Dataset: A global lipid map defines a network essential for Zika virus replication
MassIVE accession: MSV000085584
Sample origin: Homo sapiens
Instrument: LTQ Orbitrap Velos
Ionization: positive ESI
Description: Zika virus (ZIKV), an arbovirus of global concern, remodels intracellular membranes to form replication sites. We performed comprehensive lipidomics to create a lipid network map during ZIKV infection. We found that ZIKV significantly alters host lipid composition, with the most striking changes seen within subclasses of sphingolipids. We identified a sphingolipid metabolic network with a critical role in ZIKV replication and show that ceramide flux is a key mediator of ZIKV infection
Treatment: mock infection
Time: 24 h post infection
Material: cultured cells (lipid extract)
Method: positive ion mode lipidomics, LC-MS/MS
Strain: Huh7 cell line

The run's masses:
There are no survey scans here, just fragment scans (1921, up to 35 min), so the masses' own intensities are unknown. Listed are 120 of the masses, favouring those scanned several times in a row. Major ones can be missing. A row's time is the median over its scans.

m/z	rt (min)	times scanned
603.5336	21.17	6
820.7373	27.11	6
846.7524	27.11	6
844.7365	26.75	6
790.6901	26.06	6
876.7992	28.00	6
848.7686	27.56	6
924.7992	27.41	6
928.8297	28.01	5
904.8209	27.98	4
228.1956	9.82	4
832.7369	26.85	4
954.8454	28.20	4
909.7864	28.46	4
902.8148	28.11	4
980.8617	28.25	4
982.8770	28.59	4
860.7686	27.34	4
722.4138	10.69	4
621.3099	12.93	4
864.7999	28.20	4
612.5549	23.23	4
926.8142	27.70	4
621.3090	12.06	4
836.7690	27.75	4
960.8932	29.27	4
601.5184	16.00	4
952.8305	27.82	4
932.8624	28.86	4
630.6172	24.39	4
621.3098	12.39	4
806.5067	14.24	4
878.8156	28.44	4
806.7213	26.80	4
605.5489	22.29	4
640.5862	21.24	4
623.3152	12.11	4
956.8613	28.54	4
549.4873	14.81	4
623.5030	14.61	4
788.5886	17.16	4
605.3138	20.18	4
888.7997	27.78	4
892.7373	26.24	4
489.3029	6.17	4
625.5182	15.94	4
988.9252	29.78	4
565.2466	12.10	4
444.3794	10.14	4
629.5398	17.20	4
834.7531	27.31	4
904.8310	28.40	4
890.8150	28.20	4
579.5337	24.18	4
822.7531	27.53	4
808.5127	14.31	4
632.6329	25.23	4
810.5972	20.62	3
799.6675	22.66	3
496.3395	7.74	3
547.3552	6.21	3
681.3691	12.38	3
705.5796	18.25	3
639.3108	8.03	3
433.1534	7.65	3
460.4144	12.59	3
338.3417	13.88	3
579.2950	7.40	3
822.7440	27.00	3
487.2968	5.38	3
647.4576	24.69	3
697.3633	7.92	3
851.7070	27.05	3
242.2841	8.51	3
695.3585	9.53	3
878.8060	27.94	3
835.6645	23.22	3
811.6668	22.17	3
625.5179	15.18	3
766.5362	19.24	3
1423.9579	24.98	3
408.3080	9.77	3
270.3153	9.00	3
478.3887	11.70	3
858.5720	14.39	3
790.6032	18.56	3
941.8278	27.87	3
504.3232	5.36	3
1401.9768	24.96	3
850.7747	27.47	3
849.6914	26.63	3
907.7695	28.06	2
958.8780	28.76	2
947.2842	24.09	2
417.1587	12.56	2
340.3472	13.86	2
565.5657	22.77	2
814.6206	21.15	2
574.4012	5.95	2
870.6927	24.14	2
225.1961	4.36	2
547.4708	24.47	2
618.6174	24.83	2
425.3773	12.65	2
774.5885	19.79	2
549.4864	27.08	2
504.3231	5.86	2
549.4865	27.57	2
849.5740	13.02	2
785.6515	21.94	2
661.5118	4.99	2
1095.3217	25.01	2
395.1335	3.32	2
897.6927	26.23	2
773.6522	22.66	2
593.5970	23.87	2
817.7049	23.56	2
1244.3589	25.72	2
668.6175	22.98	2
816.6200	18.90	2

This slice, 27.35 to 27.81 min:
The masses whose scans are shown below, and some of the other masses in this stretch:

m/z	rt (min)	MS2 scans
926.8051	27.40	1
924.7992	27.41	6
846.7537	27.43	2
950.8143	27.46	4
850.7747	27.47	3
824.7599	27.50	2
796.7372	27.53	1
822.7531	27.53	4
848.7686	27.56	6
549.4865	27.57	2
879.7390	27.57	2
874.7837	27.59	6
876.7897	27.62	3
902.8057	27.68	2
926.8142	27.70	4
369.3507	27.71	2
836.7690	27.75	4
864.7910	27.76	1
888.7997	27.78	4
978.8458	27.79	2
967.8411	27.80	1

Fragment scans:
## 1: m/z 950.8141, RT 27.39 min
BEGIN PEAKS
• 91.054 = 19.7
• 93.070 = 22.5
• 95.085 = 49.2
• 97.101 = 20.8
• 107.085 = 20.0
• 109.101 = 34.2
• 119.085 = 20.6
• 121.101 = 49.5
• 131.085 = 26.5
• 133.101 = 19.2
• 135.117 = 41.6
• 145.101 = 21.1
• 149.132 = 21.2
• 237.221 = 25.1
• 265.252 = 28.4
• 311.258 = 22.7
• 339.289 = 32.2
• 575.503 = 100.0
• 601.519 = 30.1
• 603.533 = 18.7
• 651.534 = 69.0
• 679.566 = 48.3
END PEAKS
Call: triacylglycerol; TG 58:7; C61H104O6; [M+NH4]+.
Peaks:
- 91.054 C7H7+
- 93.070 C7H9+
- 95.085 C7H11+
- 97.101 C7H13+
- 107.085 C8H11+
- 109.101 C8H13+
- 119.085 C9H11+
- 121.101 C9H13+
- 131.085 C10H11+
- 133.101 C10H13+
- 135.117 C10H15+
- 145.101 C11H13+
- 149.132 C11H17+
- 237.221 C16H29O+
- 265.252 C18H33O+
- 311.258 C19H35O3+
- 339.289 C21H39O3+
- 575.503 C37H67O4+
- 601.519 C39H69O4+
- 603.533 C39H71O4+
- 651.534 C43H71O4+
- 679.566 C45H75O4+

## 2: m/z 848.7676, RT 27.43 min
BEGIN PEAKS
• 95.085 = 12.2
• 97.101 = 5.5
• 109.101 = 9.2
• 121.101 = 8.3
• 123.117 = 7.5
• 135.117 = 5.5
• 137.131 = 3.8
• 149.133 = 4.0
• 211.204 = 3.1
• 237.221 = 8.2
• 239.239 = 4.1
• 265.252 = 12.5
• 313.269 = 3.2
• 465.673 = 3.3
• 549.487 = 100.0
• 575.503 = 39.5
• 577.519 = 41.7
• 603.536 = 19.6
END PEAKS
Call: Level 3: TG 50:2 | C53H98O6 | [M+NH4]+.
Peaks:
- 95.085 C7H11+
- 97.101 C7H13+
- 109.101 C8H13+
- 121.101 C9H13+
- 123.117 C9H15+
- 135.117 C10H15+
- 237.221 C16H29O+
- 265.252 C18H33O+
- 549.487 C35H65O4+
- 575.503 C37H67O4+
- 577.519 C37H69O4+
- 603.536 C39H71O4+

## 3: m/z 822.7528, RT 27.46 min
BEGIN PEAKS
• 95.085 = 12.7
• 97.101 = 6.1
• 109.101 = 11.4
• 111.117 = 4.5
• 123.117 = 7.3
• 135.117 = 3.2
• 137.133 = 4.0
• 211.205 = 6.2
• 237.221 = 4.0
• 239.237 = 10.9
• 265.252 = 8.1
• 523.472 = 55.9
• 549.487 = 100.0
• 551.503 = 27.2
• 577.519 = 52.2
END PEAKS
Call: Lipid: TG 48:1 (C51H96O6, [M+NH4]+).
Peaks:
- 95.085 C7H11+
- 97.101 C7H13+
- 109.101 C8H13+
- 111.117 C8H15+
- 123.117 C9H15+
- 211.205 C14H27O+
- 239.237 C16H31O+
- 265.252 C18H33O+
- 523.472 C33H63O4+
- 549.487 C35H65O4+
- 551.503 C35H67O4+
- 577.519 C37H69O4+

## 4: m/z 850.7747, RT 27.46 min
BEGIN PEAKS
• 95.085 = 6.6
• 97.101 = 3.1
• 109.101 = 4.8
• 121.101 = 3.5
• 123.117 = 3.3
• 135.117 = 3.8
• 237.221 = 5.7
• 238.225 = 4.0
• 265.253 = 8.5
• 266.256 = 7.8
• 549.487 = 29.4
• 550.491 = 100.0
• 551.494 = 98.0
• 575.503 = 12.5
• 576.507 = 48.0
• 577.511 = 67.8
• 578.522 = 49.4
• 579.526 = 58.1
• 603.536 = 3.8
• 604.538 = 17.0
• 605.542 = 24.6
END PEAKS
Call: Composition C53H102NO6+; not identified further. The selected precursor is its M+2 isotope peak.

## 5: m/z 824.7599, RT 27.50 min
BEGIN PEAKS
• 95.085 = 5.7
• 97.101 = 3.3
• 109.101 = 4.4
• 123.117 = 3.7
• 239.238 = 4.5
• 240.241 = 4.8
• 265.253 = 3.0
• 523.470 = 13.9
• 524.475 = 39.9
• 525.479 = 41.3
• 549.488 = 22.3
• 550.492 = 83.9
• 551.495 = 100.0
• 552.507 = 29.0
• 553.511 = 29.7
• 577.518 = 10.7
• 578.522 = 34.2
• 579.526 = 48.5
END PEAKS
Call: Ion formula probably C51H100NO6+. The selected precursor is its M+2 isotope peak.

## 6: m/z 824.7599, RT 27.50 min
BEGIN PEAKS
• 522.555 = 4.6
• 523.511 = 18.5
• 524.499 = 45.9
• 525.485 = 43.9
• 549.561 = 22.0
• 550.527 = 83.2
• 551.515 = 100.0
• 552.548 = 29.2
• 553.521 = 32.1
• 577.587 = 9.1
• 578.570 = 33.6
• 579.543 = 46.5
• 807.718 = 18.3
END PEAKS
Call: Ion formula probably C51H100NO6+. The selected precursor is its M+2 isotope peak.

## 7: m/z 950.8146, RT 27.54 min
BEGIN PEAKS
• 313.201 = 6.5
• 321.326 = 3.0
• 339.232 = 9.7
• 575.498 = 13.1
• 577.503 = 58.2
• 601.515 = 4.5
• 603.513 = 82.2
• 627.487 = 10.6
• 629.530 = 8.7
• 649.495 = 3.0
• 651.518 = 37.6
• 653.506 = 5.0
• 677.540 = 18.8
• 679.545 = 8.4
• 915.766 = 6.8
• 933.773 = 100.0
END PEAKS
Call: Composition C61H108NO6+; not identified further.

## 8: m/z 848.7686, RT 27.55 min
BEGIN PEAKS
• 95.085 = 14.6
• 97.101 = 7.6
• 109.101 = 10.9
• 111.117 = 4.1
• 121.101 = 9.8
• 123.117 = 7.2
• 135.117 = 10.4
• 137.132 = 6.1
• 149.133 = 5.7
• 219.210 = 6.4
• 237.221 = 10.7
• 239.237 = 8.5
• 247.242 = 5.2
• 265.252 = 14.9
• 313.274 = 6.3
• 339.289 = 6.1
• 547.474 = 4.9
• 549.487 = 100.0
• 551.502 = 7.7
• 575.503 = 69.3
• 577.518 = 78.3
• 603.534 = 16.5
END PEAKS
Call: Lipid: TG 50:2 (C53H98O6, [M+NH4]+).
Peaks:
- 95.085 C7H11+
- 97.101 C7H13+
- 109.101 C8H13+
- 111.117 C8H15+
- 121.101 C9H13+
- 123.117 C9H15+
- 135.117 C10H15+
- 137.132 C10H17+
- 149.133 C11H17+
- 219.210 C16H27+
- 237.221 C16H29O+
- 239.237 C16H31O+
- 247.242 C18H31+
- 265.252 C18H33O+
- 313.274 C19H37O3+
- 339.289 C21H39O3+
- 549.487 C35H65O4+
- 551.502 C35H67O4+
- 575.503 C37H67O4+
- 577.518 C37H69O4+
- 603.534 C39H71O4+

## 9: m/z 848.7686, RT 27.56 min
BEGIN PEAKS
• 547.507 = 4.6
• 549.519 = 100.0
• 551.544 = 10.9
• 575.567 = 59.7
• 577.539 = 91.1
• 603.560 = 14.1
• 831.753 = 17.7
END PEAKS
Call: Composition C53H102NO6+; not identified further. A better scan would help confirm this.

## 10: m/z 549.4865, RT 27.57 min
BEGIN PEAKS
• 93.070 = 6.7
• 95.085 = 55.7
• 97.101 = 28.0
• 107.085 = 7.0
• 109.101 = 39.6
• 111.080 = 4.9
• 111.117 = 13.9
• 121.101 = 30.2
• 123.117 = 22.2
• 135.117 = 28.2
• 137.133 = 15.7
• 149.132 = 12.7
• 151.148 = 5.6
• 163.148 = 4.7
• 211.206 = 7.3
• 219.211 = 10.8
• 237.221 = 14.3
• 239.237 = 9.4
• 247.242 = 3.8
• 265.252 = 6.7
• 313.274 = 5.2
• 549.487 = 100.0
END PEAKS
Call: Composition C35H65O4+; not identified further.
Peaks:
- 93.070 C7H9+
- 95.085 C7H11+
- 97.101 C7H13+
- 107.085 C8H11+
- 109.101 C8H13+
- 111.080 C7H11O+
- 111.117 C8H15+
- 121.101 C9H13+
- 123.117 C9H15+
- 135.117 C10H15+
- 137.133 C10H17+
- 149.132 C11H17+
- 151.148 C11H19+
- 163.148 C12H19+
- 211.206 C14H27O+
- 219.211 C16H27+
- 237.221 C16H29O+
- 239.237 C16H31O+
- 247.242 C18H31+
- 265.252 C18H33O+
- 313.274 C19H37O3+
- 549.487 C35H65O4+ (precursor)

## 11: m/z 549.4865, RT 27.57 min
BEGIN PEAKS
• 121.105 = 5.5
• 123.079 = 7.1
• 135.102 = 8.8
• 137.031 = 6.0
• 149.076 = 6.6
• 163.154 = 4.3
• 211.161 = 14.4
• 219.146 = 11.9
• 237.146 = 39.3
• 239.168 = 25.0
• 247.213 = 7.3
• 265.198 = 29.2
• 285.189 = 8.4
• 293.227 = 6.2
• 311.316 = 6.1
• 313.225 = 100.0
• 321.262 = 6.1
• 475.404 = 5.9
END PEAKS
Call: Composition C35H65O4+; not identified further. A better scan would help confirm this. Much of the strong signal is not assigned to this ion.

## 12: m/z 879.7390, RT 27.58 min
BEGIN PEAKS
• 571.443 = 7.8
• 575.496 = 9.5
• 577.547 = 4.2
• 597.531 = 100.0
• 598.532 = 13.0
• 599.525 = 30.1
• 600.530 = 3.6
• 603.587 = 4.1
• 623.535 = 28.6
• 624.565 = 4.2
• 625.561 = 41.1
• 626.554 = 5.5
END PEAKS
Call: Composition C55H100NaO6+; not identified further. A better scan would help confirm this.

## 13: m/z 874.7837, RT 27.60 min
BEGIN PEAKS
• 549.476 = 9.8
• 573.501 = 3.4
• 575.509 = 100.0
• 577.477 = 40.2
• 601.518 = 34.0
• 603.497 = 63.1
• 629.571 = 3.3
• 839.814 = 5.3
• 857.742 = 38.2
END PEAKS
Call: Composition C55H104NO6+; not identified further. A better scan would help confirm this.

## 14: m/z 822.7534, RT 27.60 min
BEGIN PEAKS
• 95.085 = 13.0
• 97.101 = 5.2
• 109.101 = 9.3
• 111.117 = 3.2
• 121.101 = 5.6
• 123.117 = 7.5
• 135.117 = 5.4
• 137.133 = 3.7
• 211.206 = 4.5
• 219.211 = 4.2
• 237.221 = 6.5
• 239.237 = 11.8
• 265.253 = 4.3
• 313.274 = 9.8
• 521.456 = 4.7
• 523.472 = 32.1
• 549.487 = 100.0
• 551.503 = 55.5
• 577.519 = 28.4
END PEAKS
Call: [M+NH4]+ of TG 48:1, C51H96O6 (rule-based lipid annotation).
Peaks:
- 95.085 C7H11+
- 97.101 C7H13+
- 109.101 C8H13+
- 121.101 C9H13+
- 123.117 C9H15+
- 135.117 C10H15+
- 211.206 C14H27O+
- 219.211 C16H27+
- 237.221 C16H29O+
- 239.237 C16H31O+
- 265.253 C18H33O+
- 313.274 C19H37O3+
- 521.456 C33H61O4+
- 523.472 C33H63O4+
- 549.487 C35H65O4+
- 551.503 C35H67O4+
- 577.519 C37H69O4+

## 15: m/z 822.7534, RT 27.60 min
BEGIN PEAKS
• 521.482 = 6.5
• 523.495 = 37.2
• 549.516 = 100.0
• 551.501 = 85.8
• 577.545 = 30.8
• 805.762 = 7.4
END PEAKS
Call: Composition C51H100NO6+; not identified further.

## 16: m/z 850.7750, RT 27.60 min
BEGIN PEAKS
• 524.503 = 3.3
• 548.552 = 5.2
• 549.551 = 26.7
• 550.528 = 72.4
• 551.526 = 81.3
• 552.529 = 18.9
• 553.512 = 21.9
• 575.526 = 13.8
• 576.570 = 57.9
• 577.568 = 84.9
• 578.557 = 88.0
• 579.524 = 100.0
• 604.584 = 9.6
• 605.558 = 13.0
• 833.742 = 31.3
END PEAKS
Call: Composition C53H102NO6+; not identified further. The selected precursor is its M+2 isotope peak.

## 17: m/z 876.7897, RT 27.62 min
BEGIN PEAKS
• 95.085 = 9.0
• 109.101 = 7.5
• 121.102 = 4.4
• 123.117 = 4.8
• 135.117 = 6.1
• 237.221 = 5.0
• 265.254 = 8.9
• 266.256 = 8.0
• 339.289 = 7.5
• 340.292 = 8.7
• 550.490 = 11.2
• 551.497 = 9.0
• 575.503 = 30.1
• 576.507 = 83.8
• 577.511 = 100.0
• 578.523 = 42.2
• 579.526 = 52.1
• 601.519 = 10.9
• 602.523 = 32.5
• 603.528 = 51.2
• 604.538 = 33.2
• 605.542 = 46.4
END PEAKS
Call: Ion formula probably C55H104NO6+. The selected precursor is its M+2 isotope peak.

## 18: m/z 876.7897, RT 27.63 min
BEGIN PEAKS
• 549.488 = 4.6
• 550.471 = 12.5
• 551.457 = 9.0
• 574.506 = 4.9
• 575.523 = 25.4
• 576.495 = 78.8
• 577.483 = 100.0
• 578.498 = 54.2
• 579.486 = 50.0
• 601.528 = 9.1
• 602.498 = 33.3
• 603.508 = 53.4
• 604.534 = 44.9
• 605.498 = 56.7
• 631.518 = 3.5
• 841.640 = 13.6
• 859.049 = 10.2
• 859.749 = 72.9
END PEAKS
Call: Ion formula probably C55H104NO6+. The selected precursor is its M+2 isotope peak.

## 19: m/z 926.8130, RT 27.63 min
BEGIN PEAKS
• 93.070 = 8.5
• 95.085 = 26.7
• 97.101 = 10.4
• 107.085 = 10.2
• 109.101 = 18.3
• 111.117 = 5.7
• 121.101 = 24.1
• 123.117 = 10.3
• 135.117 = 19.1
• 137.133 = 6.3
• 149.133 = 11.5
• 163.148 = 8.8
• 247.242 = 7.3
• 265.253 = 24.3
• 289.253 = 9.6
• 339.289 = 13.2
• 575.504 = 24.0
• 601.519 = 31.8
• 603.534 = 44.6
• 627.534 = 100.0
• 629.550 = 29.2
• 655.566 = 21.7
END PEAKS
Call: Lipid: TG 56:5 (C59H104O6, [M+NH4]+).
Peaks:
- 93.070 C7H9+
- 95.085 C7H11+
- 97.101 C7H13+
- 107.085 C8H11+
- 109.101 C8H13+
- 111.117 C8H15+
- 121.101 C9H13+
- 123.117 C9H15+
- 135.117 C10H15+
- 137.133 C10H17+
- 149.133 C11H17+
- 163.148 C12H19+
- 247.242 C18H31+
- 265.253 C18H33O+
- 289.253 C20H33O+
- 339.289 C21H39O3+
- 575.504 C37H67O4+
- 601.519 C39H69O4+
- 603.534 C39H71O4+
- 627.534 C41H71O4+
- 629.550 C41H73O4+
- 655.566 C43H75O4+

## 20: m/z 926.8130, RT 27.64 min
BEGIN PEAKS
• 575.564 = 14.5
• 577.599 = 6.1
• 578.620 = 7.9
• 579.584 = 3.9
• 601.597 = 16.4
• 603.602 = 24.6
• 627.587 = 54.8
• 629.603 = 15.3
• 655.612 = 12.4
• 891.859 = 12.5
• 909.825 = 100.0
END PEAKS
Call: Composition C59H108NO6+; not identified further. A better scan would help confirm this.

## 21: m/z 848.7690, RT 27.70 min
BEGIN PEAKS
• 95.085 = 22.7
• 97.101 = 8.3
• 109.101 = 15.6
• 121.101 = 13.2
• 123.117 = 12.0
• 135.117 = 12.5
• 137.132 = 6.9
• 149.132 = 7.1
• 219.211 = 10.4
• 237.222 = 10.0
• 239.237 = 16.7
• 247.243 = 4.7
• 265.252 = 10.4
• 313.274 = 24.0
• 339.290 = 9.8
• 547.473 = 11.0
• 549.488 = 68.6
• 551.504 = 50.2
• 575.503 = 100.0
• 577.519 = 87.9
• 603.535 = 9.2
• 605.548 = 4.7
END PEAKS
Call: Level 3: TG 50:2 | C53H98O6 | [M+NH4]+.
Peaks:
- 95.085 C7H11+
- 97.101 C7H13+
- 109.101 C8H13+
- 121.101 C9H13+
- 123.117 C9H15+
- 135.117 C10H15+
- 137.132 C10H17+
- 149.132 C11H17+
- 219.211 C16H27+
- 237.222 C16H29O+
- 239.237 C16H31O+
- 247.243 C18H31+
- 265.252 C18H33O+
- 313.274 C19H37O3+
- 339.290 C21H39O3+
- 547.473 C35H63O4+
- 549.488 C35H65O4+
- 551.504 C35H67O4+
- 575.503 C37H67O4+
- 577.519 C37H69O4+
- 603.535 C39H71O4+
- 605.548 C39H73O4+

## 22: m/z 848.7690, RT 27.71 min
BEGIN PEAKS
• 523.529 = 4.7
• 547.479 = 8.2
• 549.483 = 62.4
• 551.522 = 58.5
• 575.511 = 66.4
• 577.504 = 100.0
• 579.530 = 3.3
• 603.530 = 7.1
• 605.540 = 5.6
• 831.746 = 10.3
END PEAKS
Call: Composition C53H102NO6+; not identified further. Class: Glycerolipids.
Peaks:
- 577.504 C36H67NO4+•
- 831.746 C53H99O6+ loss of NH3

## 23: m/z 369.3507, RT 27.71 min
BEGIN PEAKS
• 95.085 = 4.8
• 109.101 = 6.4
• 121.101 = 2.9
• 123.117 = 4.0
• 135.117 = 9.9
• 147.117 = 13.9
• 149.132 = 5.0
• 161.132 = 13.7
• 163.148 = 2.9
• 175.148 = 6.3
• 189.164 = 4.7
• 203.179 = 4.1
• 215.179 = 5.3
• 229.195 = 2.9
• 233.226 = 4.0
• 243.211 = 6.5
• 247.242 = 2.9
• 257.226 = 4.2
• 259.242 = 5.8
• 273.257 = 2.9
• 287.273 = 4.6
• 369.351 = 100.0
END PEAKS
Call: Composition C27H45+; not identified further.
Peaks:
- 95.085 C7H11+
- 109.101 C8H13+
- 121.101 C9H13+
- 123.117 C9H15+
- 135.117 C10H15+
- 147.117 C11H15+
- 149.132 C11H17+
- 161.132 C12H17+
- 163.148 C12H19+
- 175.148 C13H19+
- 189.164 C14H21+
- 203.179 C15H23+
- 215.179 C16H23+
- 229.195 C17H25+
- 233.226 C17H29+
- 243.211 C18H27+
- 247.242 C18H31+
- 257.226 C19H29+
- 259.242 C19H31+
- 273.257 C20H33+ loss of C7H12
- 287.273 C21H35+ loss of C6H10
- 369.351 C27H45+ (precursor)

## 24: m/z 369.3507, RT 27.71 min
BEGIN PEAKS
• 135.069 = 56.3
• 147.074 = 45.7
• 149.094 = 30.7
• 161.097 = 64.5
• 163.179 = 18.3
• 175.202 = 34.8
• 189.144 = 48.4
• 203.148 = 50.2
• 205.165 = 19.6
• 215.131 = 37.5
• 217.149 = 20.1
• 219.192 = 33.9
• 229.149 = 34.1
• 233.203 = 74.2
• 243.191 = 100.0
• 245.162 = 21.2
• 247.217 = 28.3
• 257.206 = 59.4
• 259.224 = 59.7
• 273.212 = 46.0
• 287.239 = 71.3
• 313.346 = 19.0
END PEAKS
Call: Composition C27H45+; not identified further. A better scan would help confirm this. Much of the strong signal is not assigned to this ion.

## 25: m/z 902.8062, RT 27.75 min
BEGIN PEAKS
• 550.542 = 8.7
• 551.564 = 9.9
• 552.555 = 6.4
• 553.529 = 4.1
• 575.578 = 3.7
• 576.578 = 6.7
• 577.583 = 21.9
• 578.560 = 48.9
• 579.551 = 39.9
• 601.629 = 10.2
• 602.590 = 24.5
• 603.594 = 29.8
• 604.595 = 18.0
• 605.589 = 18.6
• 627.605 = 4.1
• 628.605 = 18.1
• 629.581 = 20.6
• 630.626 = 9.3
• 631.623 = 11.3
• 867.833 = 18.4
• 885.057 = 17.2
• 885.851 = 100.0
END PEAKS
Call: Composition C57H106NO6+; not identified further. The selected precursor is its M+2 isotope peak.

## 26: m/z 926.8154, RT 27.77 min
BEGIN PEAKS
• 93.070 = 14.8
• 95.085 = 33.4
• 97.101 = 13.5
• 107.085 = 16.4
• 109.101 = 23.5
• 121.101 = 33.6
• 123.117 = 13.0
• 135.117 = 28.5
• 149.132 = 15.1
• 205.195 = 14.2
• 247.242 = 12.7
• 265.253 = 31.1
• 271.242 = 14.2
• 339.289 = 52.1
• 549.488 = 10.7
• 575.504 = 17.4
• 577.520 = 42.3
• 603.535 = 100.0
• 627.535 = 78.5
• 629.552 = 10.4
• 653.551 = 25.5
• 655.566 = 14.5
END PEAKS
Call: [M+NH4]+ of TG 56:5, C59H104O6 (rule-based lipid annotation).
Peaks:
- 93.070 C7H9+
- 95.085 C7H11+
- 97.101 C7H13+
- 107.085 C8H11+
- 109.101 C8H13+
- 121.101 C9H13+
- 123.117 C9H15+
- 135.117 C10H15+
- 149.132 C11H17+
- 205.195 C15H25+
- 247.242 C18H31+
- 265.253 C18H33O+
- 271.242 C20H31+
- 339.289 C21H39O3+
- 549.488 C35H65O4+
- 575.504 C37H67O4+
- 577.520 C37H69O4+
- 603.535 C39H71O4+
- 627.535 C41H71O4+
- 629.552 C41H73O4+
- 653.551 C43H73O4+
- 655.566 C43H75O4+

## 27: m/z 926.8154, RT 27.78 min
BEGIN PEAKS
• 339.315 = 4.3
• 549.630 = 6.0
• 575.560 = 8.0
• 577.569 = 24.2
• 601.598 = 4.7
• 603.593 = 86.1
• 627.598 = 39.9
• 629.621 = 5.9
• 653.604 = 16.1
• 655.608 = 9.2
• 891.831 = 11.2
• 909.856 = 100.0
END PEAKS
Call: Ion formula probably C59H108NO6+.

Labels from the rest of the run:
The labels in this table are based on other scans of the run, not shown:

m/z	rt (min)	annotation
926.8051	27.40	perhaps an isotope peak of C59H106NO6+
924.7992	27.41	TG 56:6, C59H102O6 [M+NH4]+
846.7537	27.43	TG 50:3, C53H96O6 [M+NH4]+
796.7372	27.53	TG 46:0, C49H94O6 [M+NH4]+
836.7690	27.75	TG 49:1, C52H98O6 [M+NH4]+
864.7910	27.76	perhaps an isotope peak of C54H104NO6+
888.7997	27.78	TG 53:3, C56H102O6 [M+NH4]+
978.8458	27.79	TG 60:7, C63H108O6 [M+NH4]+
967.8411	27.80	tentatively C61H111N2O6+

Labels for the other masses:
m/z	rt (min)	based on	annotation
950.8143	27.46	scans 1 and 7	TG 58:7, C61H104O6 [M+NH4]+
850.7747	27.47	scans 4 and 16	perhaps an isotope peak of C53H102NO6+
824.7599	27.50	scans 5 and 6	perhaps an isotope peak of C51H100NO6+
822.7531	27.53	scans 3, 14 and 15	TG 48:1, C51H96O6 [M+NH4]+
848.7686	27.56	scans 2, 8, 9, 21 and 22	TG 50:2, C53H98O6 [M+NH4]+
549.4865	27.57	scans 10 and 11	C35H65O4+
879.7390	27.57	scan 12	probably C55H100NaO6+
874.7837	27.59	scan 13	probably C55H104NO6+
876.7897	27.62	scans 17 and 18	perhaps an isotope peak of C55H104NO6+
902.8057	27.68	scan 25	perhaps an isotope peak of C57H106NO6+
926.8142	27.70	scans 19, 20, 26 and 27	TG 56:5, C59H104O6 [M+NH4]+
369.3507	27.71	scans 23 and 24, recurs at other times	C27H45+ (perhaps background, or a peak's tail)